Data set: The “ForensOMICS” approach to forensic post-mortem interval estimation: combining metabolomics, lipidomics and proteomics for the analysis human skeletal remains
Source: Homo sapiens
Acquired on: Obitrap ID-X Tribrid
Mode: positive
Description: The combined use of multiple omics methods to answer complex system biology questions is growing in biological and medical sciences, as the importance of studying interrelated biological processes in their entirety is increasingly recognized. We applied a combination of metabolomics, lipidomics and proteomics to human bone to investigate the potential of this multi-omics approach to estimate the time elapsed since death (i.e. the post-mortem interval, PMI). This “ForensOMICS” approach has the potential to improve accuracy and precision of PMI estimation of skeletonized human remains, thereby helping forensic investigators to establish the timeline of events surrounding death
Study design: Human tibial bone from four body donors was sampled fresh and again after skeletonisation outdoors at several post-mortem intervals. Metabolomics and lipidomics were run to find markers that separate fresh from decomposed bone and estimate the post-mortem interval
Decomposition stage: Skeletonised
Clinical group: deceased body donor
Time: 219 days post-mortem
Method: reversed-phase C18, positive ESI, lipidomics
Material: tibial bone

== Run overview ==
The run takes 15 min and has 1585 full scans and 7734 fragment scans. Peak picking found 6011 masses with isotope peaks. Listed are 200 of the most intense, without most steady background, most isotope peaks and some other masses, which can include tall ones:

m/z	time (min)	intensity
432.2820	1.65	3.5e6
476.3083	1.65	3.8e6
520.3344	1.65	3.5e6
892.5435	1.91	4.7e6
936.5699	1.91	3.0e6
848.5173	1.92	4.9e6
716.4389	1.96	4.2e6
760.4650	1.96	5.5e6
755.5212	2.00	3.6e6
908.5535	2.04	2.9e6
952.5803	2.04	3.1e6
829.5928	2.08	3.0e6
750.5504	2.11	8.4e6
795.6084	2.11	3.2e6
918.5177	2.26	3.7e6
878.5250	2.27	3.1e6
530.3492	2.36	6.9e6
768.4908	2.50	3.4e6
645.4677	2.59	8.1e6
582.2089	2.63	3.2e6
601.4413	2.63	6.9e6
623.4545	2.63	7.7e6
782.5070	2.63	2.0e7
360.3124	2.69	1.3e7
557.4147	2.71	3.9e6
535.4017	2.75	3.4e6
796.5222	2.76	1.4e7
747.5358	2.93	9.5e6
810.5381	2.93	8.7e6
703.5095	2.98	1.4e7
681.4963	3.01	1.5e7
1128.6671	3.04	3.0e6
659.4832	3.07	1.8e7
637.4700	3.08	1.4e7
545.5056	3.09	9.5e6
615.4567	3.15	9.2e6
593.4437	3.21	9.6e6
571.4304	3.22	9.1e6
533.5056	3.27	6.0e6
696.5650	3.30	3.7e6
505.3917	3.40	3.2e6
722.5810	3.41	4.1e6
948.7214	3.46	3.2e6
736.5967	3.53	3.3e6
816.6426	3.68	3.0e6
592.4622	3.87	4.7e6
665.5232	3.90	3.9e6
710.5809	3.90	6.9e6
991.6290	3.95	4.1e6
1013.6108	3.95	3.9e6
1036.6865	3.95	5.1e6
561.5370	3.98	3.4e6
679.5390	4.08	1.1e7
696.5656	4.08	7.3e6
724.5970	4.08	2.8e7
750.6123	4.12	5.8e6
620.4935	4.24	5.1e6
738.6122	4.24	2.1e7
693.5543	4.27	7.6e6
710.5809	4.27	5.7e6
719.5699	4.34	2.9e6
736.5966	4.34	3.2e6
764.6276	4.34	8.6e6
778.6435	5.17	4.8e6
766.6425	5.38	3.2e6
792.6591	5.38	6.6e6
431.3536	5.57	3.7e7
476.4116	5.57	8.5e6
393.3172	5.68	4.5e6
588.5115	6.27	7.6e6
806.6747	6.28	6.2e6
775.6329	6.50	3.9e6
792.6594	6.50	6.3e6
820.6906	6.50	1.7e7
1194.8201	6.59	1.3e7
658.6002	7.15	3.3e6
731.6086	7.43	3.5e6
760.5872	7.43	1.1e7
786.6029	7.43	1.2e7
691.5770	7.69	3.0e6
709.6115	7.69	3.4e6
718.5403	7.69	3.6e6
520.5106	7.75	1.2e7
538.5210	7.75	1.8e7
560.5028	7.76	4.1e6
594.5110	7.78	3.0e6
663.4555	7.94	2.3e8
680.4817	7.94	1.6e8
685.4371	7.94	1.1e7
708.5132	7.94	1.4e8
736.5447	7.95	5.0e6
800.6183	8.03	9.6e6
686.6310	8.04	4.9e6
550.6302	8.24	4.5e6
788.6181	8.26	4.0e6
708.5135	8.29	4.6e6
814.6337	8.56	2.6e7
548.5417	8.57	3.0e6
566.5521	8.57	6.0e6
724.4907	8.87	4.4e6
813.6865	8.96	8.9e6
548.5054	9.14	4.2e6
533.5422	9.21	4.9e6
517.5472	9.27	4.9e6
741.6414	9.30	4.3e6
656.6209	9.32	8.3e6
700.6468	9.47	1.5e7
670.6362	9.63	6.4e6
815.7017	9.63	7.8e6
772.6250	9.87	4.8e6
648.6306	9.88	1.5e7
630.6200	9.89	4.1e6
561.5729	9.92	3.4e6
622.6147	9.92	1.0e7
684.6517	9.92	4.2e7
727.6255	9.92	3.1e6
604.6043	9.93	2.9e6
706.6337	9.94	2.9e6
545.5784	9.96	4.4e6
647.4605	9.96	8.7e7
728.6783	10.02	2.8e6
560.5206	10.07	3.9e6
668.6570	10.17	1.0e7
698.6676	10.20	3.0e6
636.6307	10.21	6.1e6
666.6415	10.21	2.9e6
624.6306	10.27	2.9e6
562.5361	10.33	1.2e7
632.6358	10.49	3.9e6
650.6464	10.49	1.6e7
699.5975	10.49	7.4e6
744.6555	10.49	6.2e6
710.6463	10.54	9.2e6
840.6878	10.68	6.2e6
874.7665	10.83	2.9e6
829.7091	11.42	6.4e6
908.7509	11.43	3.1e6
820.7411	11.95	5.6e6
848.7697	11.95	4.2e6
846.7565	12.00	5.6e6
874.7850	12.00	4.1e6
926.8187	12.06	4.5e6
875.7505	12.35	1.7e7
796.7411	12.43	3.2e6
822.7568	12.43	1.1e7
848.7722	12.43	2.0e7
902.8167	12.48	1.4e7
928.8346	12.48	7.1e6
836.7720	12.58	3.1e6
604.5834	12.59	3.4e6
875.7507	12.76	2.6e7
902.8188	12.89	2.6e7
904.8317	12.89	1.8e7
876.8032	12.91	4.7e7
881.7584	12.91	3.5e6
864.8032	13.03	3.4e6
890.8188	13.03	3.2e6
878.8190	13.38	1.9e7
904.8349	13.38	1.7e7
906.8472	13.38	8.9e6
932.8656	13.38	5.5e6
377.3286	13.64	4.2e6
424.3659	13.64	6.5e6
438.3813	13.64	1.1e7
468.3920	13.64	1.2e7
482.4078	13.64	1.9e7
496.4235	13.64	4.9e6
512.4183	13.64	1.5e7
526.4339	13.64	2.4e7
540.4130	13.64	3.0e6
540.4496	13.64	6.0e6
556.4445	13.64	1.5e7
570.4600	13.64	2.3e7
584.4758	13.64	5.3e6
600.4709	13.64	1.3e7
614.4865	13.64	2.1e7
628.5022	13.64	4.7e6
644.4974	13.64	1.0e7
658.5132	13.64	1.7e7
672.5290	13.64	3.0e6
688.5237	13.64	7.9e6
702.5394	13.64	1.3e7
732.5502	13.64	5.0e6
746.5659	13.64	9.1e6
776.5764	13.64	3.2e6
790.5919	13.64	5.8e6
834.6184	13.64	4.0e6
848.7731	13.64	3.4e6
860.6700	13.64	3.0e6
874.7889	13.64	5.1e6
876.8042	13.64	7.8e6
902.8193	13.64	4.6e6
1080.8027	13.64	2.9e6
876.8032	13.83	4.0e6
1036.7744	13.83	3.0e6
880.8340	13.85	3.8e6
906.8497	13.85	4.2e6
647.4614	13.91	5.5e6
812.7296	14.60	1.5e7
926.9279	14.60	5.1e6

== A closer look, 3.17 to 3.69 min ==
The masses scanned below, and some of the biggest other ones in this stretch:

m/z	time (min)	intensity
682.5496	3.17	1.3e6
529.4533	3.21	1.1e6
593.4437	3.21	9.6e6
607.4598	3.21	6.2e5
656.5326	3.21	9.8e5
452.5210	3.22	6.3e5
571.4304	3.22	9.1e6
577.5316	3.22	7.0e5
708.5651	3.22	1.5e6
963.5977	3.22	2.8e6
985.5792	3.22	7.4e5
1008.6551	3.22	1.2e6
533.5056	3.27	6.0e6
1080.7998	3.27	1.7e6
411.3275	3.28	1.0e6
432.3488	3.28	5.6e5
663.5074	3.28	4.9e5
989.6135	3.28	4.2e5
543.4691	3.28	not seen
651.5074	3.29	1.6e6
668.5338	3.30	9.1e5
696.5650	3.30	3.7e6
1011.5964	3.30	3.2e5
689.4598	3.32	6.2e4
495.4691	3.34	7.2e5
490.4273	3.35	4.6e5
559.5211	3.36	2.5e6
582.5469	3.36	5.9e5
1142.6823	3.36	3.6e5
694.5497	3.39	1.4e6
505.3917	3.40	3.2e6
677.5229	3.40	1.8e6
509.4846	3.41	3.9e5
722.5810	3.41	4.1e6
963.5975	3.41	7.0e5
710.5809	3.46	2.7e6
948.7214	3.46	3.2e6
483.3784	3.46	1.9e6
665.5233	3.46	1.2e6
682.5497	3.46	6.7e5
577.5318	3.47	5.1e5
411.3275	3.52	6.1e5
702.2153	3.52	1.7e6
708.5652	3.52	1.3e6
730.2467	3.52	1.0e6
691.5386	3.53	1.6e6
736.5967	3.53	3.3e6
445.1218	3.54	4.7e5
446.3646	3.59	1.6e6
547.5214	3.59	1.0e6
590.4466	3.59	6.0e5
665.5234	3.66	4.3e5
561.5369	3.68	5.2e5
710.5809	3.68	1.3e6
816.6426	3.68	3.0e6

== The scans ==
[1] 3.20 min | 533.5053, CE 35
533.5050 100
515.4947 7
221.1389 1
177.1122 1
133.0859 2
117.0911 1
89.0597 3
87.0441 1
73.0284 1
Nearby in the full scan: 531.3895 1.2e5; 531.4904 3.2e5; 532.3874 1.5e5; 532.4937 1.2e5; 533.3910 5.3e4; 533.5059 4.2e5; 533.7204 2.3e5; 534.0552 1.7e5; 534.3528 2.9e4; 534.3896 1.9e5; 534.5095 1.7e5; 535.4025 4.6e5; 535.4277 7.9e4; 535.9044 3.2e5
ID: Tentative composition C34H65N2O2+. A better scan would help confirm this. The spectrum may be mixed.
Fragment ions:
73.0284 C3H5O2+
87.0441 C4H7O2+
117.0911 C6H13O2+
515.4947 C34H63N2O+
533.5050 precursor

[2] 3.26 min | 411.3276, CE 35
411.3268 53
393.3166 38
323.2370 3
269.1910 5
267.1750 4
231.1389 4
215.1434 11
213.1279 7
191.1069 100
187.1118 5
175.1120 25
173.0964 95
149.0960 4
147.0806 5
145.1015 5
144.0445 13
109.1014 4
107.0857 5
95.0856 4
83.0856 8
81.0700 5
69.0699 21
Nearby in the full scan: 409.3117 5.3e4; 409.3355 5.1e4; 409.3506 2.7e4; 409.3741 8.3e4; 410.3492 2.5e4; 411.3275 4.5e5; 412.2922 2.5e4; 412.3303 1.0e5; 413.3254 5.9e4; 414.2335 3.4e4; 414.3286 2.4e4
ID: The ion is C28H43O2+. Class: Steroids and steroid derivatives.
Fragment ions:
69.0699 C5H9+
81.0700 C6H9+
83.0856 C6H11+
107.0857 C8H11+
109.1014 C8H13+
145.1015 C11H13+
147.0806 C10H11O+
173.0964 C12H13O+
175.1120 C12H15O+
187.1118 C13H15O+
191.1069 C12H15O2+
213.1279 C15H17O+
215.1434 C15H19O+
267.1750 C19H23O+
269.1910 C19H25O+
393.3166 C28H41O+
411.3268 precursor

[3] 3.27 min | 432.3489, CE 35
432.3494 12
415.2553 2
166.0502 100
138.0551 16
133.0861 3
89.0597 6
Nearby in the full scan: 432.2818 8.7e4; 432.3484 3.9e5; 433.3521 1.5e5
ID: Fragments with one fitting formula: 138.0551 C7H8NO2+, 89.0597 C4H9O2+. No formula scored well. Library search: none.

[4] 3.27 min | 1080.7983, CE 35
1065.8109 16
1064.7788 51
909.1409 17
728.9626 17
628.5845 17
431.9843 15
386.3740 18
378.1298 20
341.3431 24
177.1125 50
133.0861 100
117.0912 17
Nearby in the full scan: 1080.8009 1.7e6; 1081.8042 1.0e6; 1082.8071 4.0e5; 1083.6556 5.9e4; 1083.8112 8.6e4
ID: Tentatively CCCCCCCCCCCCCCCCCCOCCOCCOCCOCCOCCOCCOCCOCCOCCOCCOCCOCCOCCOCCOCCOCCOCCOCCO or a related isomer (C54H110O19, [M+NH4]+).

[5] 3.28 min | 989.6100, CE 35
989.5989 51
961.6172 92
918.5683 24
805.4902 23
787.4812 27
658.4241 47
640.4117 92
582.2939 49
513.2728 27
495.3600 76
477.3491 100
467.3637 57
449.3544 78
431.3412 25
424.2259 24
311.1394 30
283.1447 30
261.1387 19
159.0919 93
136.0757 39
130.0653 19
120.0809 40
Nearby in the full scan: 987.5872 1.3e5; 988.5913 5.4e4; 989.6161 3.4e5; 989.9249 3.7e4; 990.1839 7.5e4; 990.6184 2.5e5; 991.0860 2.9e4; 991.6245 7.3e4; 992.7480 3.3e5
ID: Fragments with one fitting formula: 159.0919 C10H11N2+, 136.0757 C8H10NO+, 130.0653 C9H8N+, 120.0809 C8H10N+. No formula scored well. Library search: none.

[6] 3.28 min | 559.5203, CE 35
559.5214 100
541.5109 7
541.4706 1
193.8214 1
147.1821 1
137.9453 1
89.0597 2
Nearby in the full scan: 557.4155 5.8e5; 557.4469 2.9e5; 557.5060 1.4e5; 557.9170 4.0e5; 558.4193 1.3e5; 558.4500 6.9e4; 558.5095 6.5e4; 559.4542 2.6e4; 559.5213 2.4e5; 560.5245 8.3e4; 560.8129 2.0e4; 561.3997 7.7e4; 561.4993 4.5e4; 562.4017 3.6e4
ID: The ion is C36H67N2O2+.
Fragment ions:
541.5109 C36H65N2O+
559.5214 precursor

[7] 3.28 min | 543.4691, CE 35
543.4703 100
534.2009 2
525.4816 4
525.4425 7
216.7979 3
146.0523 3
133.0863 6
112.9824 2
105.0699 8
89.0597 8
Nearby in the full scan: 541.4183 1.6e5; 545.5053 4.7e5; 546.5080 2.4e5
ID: Tentative composition C38H59N2+. A better scan would help confirm this.

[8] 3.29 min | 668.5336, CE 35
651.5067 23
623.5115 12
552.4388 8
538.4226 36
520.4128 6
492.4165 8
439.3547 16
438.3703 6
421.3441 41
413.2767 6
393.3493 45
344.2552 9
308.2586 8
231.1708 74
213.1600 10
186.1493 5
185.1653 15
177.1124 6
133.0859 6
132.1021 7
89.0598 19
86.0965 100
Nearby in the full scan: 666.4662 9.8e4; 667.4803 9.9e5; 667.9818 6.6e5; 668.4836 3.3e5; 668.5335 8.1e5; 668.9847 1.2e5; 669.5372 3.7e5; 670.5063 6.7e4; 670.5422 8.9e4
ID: C36H70N5O6+; most likely C36H66N4O6 as [M+NH4]+. No structure assigned. Class: Peptidomimetics.
Fragment ions:
86.0965 C5H12N+
132.1021 C6H14NO2+
185.1653 C10H21N2O+
186.1493 C10H20NO2+
213.1600 C11H21N2O2+
231.1708 C11H23N2O3+
308.2586 C19H34NO2+
344.2552 C17H34N3O4+
393.3493 C24H45N2O2+
413.2767 C20H37N4O5+
421.3441 C25H45N2O3+
438.3703 C25H48N3O3+
439.3547 C25H47N2O4+
492.4165 C29H54N3O3+
538.4226 C30H56N3O5+
552.4388 C31H58N3O5+
623.5115 C35H67N4O5+
651.5067 C36H67N4O6+

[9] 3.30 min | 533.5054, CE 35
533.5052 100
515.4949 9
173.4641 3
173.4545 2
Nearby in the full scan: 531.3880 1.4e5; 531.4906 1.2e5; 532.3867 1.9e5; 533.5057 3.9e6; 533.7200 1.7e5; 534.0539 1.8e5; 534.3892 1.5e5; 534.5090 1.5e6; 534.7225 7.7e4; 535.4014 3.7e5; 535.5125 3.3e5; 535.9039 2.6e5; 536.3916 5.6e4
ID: Tentative composition C34H65N2O2+. A better scan would help confirm this.
Fragment ions:
515.4949 C34H63N2O+
533.5052 precursor

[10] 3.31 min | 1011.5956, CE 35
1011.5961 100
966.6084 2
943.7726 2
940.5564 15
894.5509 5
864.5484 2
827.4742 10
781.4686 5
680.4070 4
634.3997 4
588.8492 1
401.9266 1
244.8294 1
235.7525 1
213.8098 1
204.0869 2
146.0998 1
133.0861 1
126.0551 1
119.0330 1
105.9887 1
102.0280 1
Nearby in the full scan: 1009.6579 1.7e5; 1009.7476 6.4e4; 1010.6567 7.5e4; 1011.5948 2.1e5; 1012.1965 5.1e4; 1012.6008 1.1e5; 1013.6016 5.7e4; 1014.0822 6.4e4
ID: Fragments with one fitting formula: 126.0551 C6H8NO2+. No formula scored well. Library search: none.

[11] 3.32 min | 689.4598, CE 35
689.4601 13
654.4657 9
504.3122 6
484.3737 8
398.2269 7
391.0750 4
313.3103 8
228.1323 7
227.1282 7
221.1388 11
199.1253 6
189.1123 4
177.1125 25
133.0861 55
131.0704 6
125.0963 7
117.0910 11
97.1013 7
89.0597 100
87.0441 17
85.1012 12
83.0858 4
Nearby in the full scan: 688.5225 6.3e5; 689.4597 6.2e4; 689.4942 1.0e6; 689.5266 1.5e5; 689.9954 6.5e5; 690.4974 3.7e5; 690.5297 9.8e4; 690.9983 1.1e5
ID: Fragments with one fitting formula: 131.0704 C6H11O3+, 125.0963 C8H13O+, 117.0910 C6H13O2+, 97.1013 C7H13+, 89.0597 C4H9O2+, 87.0441 C4H7O2+, 85.1012 C6H13+. No formula scored well. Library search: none. The spectrum may be mixed.

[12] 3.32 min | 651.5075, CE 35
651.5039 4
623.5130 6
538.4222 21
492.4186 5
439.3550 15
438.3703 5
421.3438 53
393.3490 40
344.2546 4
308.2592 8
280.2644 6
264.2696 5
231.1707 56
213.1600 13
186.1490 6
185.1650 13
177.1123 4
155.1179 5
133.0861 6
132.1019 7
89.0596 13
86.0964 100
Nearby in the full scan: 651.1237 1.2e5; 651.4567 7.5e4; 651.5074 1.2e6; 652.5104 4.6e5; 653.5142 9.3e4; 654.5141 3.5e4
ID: Elutes with scan 8, and the two masses fit one molecule, C36H66N4O6, as [M+NH4]+ there and [M+H]+ here. The ion is then C36H67N4O6+.
Fragment ions:
86.0964 C5H12N+
132.1019 C6H14NO2+
155.1179 C8H15N2O+
185.1650 C10H21N2O+
186.1490 C10H20NO2+
213.1600 C11H21N2O2+
231.1707 C11H23N2O3+
264.2696 C18H34N+
280.2644 C18H34NO+
308.2592 C19H34NO2+
393.3490 C24H45N2O2+
421.3438 C25H45N2O3+
438.3703 C25H48N3O3+
439.3550 C25H47N2O4+
538.4222 C30H56N3O5+
623.5130 C35H67N4O5+
651.5039 precursor

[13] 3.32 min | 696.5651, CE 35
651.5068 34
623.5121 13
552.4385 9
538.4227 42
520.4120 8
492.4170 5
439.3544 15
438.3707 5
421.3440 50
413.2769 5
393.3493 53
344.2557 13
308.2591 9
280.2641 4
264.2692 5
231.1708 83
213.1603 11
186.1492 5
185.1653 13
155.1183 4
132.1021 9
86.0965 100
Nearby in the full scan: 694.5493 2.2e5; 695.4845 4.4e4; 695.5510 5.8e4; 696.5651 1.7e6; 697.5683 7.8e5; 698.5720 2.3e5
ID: Losses from the precursor: C2H7N to 651.5068. Fragments with one fitting formula: 132.1021 C6H14NO2+, 86.0965 C5H12N+. No formula scored well. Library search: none.

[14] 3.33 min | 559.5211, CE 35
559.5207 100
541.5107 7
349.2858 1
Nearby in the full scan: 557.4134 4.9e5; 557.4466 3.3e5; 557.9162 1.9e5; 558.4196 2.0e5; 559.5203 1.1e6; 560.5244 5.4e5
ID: Tentative composition C36H67N2O2+.
Fragment ions:
349.2858 C21H37N2O2+
541.5107 C36H65N2O+
559.5207 precursor

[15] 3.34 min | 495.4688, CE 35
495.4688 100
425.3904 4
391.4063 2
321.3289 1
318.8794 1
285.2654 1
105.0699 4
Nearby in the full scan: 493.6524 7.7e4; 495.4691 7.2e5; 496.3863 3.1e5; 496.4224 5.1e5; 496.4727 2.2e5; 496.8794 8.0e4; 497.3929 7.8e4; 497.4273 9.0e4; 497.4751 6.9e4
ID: Candidate ion formulas, none certain: C34H59N2+ 0.75. If C34H59N2+: assigned product ions: 425.3904 C29H49N2+, 391.4063 C26H51N2+, 105.0699 C8H9+. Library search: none.

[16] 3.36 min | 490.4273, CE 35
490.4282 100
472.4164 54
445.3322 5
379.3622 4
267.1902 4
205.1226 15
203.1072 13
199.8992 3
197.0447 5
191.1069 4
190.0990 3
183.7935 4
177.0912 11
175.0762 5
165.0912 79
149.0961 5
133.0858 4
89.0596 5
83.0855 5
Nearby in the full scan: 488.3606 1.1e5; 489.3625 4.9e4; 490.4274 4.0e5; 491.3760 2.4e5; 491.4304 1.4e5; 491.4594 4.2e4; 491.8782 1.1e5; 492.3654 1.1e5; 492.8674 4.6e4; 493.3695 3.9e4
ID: Formula C31H55NO3 ([M+H]+), rings plus double bonds: 5. No structure assigned.
Fragment ions:
83.0855 C6H11+
149.0961 C10H13O+
165.0912 C10H13O2+
175.0762 C11H11O2+
177.0912 C11H13O2+
191.1069 C12H15O2+
203.1072 C13H15O2+
205.1226 C13H17O2+
472.4164 C31H54NO2+
490.4282 precursor

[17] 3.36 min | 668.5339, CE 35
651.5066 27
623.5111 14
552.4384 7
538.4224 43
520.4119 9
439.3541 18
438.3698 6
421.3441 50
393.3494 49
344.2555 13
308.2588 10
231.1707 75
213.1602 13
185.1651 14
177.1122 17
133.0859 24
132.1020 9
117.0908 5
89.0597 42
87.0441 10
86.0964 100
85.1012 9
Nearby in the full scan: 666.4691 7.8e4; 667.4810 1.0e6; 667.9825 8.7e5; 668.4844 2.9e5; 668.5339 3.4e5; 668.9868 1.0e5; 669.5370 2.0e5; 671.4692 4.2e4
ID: C36H70N5O6+; most likely C36H66N4O6 as [M+NH4]+. No structure assigned. Class: Peptidomimetics.
Fragment ions:
85.1012 C6H13+
86.0964 C5H12N+
87.0441 C4H7O2+
117.0908 C6H13O2+
132.1020 C6H14NO2+
185.1651 C10H21N2O+
213.1602 C11H21N2O2+
231.1707 C11H23N2O3+
308.2588 C19H34NO2+
344.2555 C17H34N3O4+
393.3494 C24H45N2O2+
421.3441 C25H45N2O3+
438.3698 C25H48N3O3+
439.3541 C25H47N2O4+
520.4119 C30H54N3O4+
538.4224 C30H56N3O5+
552.4384 C31H58N3O5+
623.5111 C35H67N4O5+
651.5066 C36H67N4O6+

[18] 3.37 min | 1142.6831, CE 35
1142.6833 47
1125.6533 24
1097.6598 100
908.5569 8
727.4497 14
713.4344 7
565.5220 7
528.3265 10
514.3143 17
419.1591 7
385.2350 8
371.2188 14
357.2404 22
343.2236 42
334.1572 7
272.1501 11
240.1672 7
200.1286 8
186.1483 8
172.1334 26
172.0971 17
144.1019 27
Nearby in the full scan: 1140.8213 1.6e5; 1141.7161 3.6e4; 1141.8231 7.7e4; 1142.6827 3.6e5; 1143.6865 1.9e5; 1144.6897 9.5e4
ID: Tentative composition C55H96N7O18+. A better scan would help confirm this.
Fragment ions:
144.1019 C7H14NO2+
172.0971 C8H14NO3+
172.1334 C9H18NO2+
186.1483 C10H20NO2+
200.1286 C10H18NO3+
240.1672 C7H22N5O4+
334.1572 C8H24N5O9+
357.2404 C19H29N6O+
1097.6598 C54H93N6O17+
1125.6533 C55H93N6O18+
1142.6833 precursor

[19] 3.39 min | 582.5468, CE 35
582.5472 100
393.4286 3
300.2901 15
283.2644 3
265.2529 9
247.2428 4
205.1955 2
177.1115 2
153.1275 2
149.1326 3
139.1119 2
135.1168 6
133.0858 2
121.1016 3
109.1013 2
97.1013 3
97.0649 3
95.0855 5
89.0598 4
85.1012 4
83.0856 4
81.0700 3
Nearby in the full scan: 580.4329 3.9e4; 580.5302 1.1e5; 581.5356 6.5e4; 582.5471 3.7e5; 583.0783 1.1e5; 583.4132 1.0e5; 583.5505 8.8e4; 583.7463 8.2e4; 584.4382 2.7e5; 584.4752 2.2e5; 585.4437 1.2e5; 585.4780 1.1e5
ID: Tentative composition C36H72NO4+.
Fragment ions:
81.0700 C6H9+
83.0856 C6H11+
85.1012 C6H13+
95.0855 C7H11+
97.0649 C6H9O+
97.1013 C7H13+
109.1013 C8H13+
121.1016 C9H13+
135.1168 C10H15+
139.1119 C9H15O+
149.1326 C11H17+
153.1275 C10H17O+
205.1955 C15H25+
247.2428 C18H31+
265.2529 C18H33O+
283.2644 C18H35O2+
300.2901 C18H38NO2+
582.5472 precursor

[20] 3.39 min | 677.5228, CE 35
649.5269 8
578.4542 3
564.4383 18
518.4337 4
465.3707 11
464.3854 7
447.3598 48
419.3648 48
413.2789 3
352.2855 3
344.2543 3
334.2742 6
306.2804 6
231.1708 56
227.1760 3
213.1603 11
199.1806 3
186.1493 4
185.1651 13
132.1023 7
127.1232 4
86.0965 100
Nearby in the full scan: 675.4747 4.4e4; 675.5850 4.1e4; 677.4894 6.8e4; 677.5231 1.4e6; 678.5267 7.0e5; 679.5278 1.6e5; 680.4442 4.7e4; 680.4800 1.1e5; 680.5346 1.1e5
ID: Fragments with one fitting formula: 132.1023 C6H14NO2+, 86.0965 C5H12N+. Candidate ion formulas, none certain: C38H69N4O6+ 0.11. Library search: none.

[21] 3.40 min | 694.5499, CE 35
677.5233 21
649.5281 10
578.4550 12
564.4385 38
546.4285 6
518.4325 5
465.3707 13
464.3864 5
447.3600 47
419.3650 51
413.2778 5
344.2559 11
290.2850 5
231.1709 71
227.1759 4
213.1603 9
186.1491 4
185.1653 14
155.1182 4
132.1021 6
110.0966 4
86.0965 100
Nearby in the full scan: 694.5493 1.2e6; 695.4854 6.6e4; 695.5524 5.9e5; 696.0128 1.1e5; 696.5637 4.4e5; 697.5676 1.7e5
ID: Losses from the precursor: NH3 to 677.5233. Fragments with one fitting formula: 132.1021 C6H14NO2+, 86.0965 C5H12N+. Candidate ion formulas, none certain: C41H73N3NaO4+ 0.10. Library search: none.

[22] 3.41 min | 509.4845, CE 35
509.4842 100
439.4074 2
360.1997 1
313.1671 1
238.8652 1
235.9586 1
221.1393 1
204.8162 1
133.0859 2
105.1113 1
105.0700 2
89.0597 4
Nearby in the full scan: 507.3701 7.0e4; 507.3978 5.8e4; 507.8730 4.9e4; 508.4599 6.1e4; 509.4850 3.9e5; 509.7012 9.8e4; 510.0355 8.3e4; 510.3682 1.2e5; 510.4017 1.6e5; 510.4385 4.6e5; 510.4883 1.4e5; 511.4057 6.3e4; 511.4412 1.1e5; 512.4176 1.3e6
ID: The ion is C35H61N2+. A better scan would help confirm this.

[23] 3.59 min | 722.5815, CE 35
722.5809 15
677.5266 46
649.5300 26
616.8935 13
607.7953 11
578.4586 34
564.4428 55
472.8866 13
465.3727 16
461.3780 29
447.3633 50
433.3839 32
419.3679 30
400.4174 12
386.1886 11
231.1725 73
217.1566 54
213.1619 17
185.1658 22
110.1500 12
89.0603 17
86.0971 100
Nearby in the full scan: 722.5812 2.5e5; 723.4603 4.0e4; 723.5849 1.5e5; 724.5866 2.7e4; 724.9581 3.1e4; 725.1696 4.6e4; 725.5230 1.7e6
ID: Fragments with one fitting formula: 89.0603 C4H9O2+, 86.0971 C5H12N+. No formula scored well. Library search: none.

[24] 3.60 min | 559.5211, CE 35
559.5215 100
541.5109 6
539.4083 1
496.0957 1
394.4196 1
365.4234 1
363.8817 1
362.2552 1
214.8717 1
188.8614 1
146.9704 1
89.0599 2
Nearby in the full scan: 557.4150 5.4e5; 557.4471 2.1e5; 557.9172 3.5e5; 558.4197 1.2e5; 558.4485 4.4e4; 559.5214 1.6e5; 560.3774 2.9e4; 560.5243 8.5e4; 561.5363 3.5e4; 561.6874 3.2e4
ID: Tentative composition C36H67N2O2+. A better scan would help confirm this.

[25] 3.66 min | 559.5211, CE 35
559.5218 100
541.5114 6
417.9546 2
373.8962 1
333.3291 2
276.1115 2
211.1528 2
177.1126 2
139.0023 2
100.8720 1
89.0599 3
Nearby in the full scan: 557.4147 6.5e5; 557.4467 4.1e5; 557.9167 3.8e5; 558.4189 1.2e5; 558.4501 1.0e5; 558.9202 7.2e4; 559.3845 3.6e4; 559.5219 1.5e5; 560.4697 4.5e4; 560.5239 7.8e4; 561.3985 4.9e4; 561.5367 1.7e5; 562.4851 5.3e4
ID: Tentative composition C36H67N2O2+. A better scan would help confirm this.

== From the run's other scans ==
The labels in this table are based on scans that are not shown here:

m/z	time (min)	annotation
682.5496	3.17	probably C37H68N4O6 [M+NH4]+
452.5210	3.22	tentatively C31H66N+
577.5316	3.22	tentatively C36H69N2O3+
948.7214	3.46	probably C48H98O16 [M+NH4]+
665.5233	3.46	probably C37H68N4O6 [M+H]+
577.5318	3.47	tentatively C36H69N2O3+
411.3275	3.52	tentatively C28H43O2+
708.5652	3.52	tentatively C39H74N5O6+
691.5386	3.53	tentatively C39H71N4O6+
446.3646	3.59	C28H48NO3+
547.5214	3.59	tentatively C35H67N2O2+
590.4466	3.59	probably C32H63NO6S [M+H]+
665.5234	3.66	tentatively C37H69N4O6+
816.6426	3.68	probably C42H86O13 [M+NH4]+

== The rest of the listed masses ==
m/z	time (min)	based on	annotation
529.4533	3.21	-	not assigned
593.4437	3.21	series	likely a PEG-type polymer or detergent, one of a series 44.026 Da apart in neutral mass
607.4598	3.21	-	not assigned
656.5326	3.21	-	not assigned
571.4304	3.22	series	likely a PEG-type polymer or detergent, one of a series 44.026 Da apart in neutral mass
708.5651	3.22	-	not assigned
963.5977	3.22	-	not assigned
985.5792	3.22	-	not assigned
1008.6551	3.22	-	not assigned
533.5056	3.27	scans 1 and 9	tentatively C34H65N2O2+ (the spectrum may be mixed)
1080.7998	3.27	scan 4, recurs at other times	tentatively CCCCCCCCCCCCCCCCCCOCCOCCOCCOCCOCCOCCOCCOCCOCCOCCOCCOCCOCCOCCOCCOCCOCCOCCO or an isomer, C54H110O19 [M+NH4]+, usually a lab contaminant (perhaps background, or a peak's tail)
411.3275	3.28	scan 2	C28H43O2+
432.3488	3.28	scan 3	not assigned
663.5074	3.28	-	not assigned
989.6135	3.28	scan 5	not assigned
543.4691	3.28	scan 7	tentatively C38H59N2+ (not in the survey scan, so doubtful)
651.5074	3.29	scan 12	probably C36H66N4O6 [M+H]+
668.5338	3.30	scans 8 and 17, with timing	probably [M+NH4]+ of the molecule that gives 651.5074 (C36H66N4O6)
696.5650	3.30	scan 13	not assigned
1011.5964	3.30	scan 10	not assigned
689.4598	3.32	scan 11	not assigned
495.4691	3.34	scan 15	not assigned
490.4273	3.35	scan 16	probably C31H55NO3 [M+H]+
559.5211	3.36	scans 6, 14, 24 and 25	C36H67N2O2+
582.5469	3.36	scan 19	tentatively C36H72NO4+
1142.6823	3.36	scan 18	tentatively C55H96N7O18+
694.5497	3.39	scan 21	not assigned
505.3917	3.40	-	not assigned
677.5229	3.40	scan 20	not assigned
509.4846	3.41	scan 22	probably C35H61N2+
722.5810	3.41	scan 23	not assigned
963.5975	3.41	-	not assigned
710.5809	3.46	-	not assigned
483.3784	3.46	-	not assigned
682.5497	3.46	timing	probably [M+NH4]+ of the molecule that gives 665.5233 (C37H68N4O6)
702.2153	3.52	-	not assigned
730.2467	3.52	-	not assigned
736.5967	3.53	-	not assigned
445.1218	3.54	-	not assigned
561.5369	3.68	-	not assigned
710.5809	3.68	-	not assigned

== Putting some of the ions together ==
- At 3.29 min, 2 masses probably come from one molecule, C36H66N4O6: 651.5074 [M+H]+ and 668.5338 [M+NH4]+.
- At 3.46 min, 2 masses probably come from one molecule, C37H68N4O6: 665.5233 [M+H]+ and 682.5497 [M+NH4]+.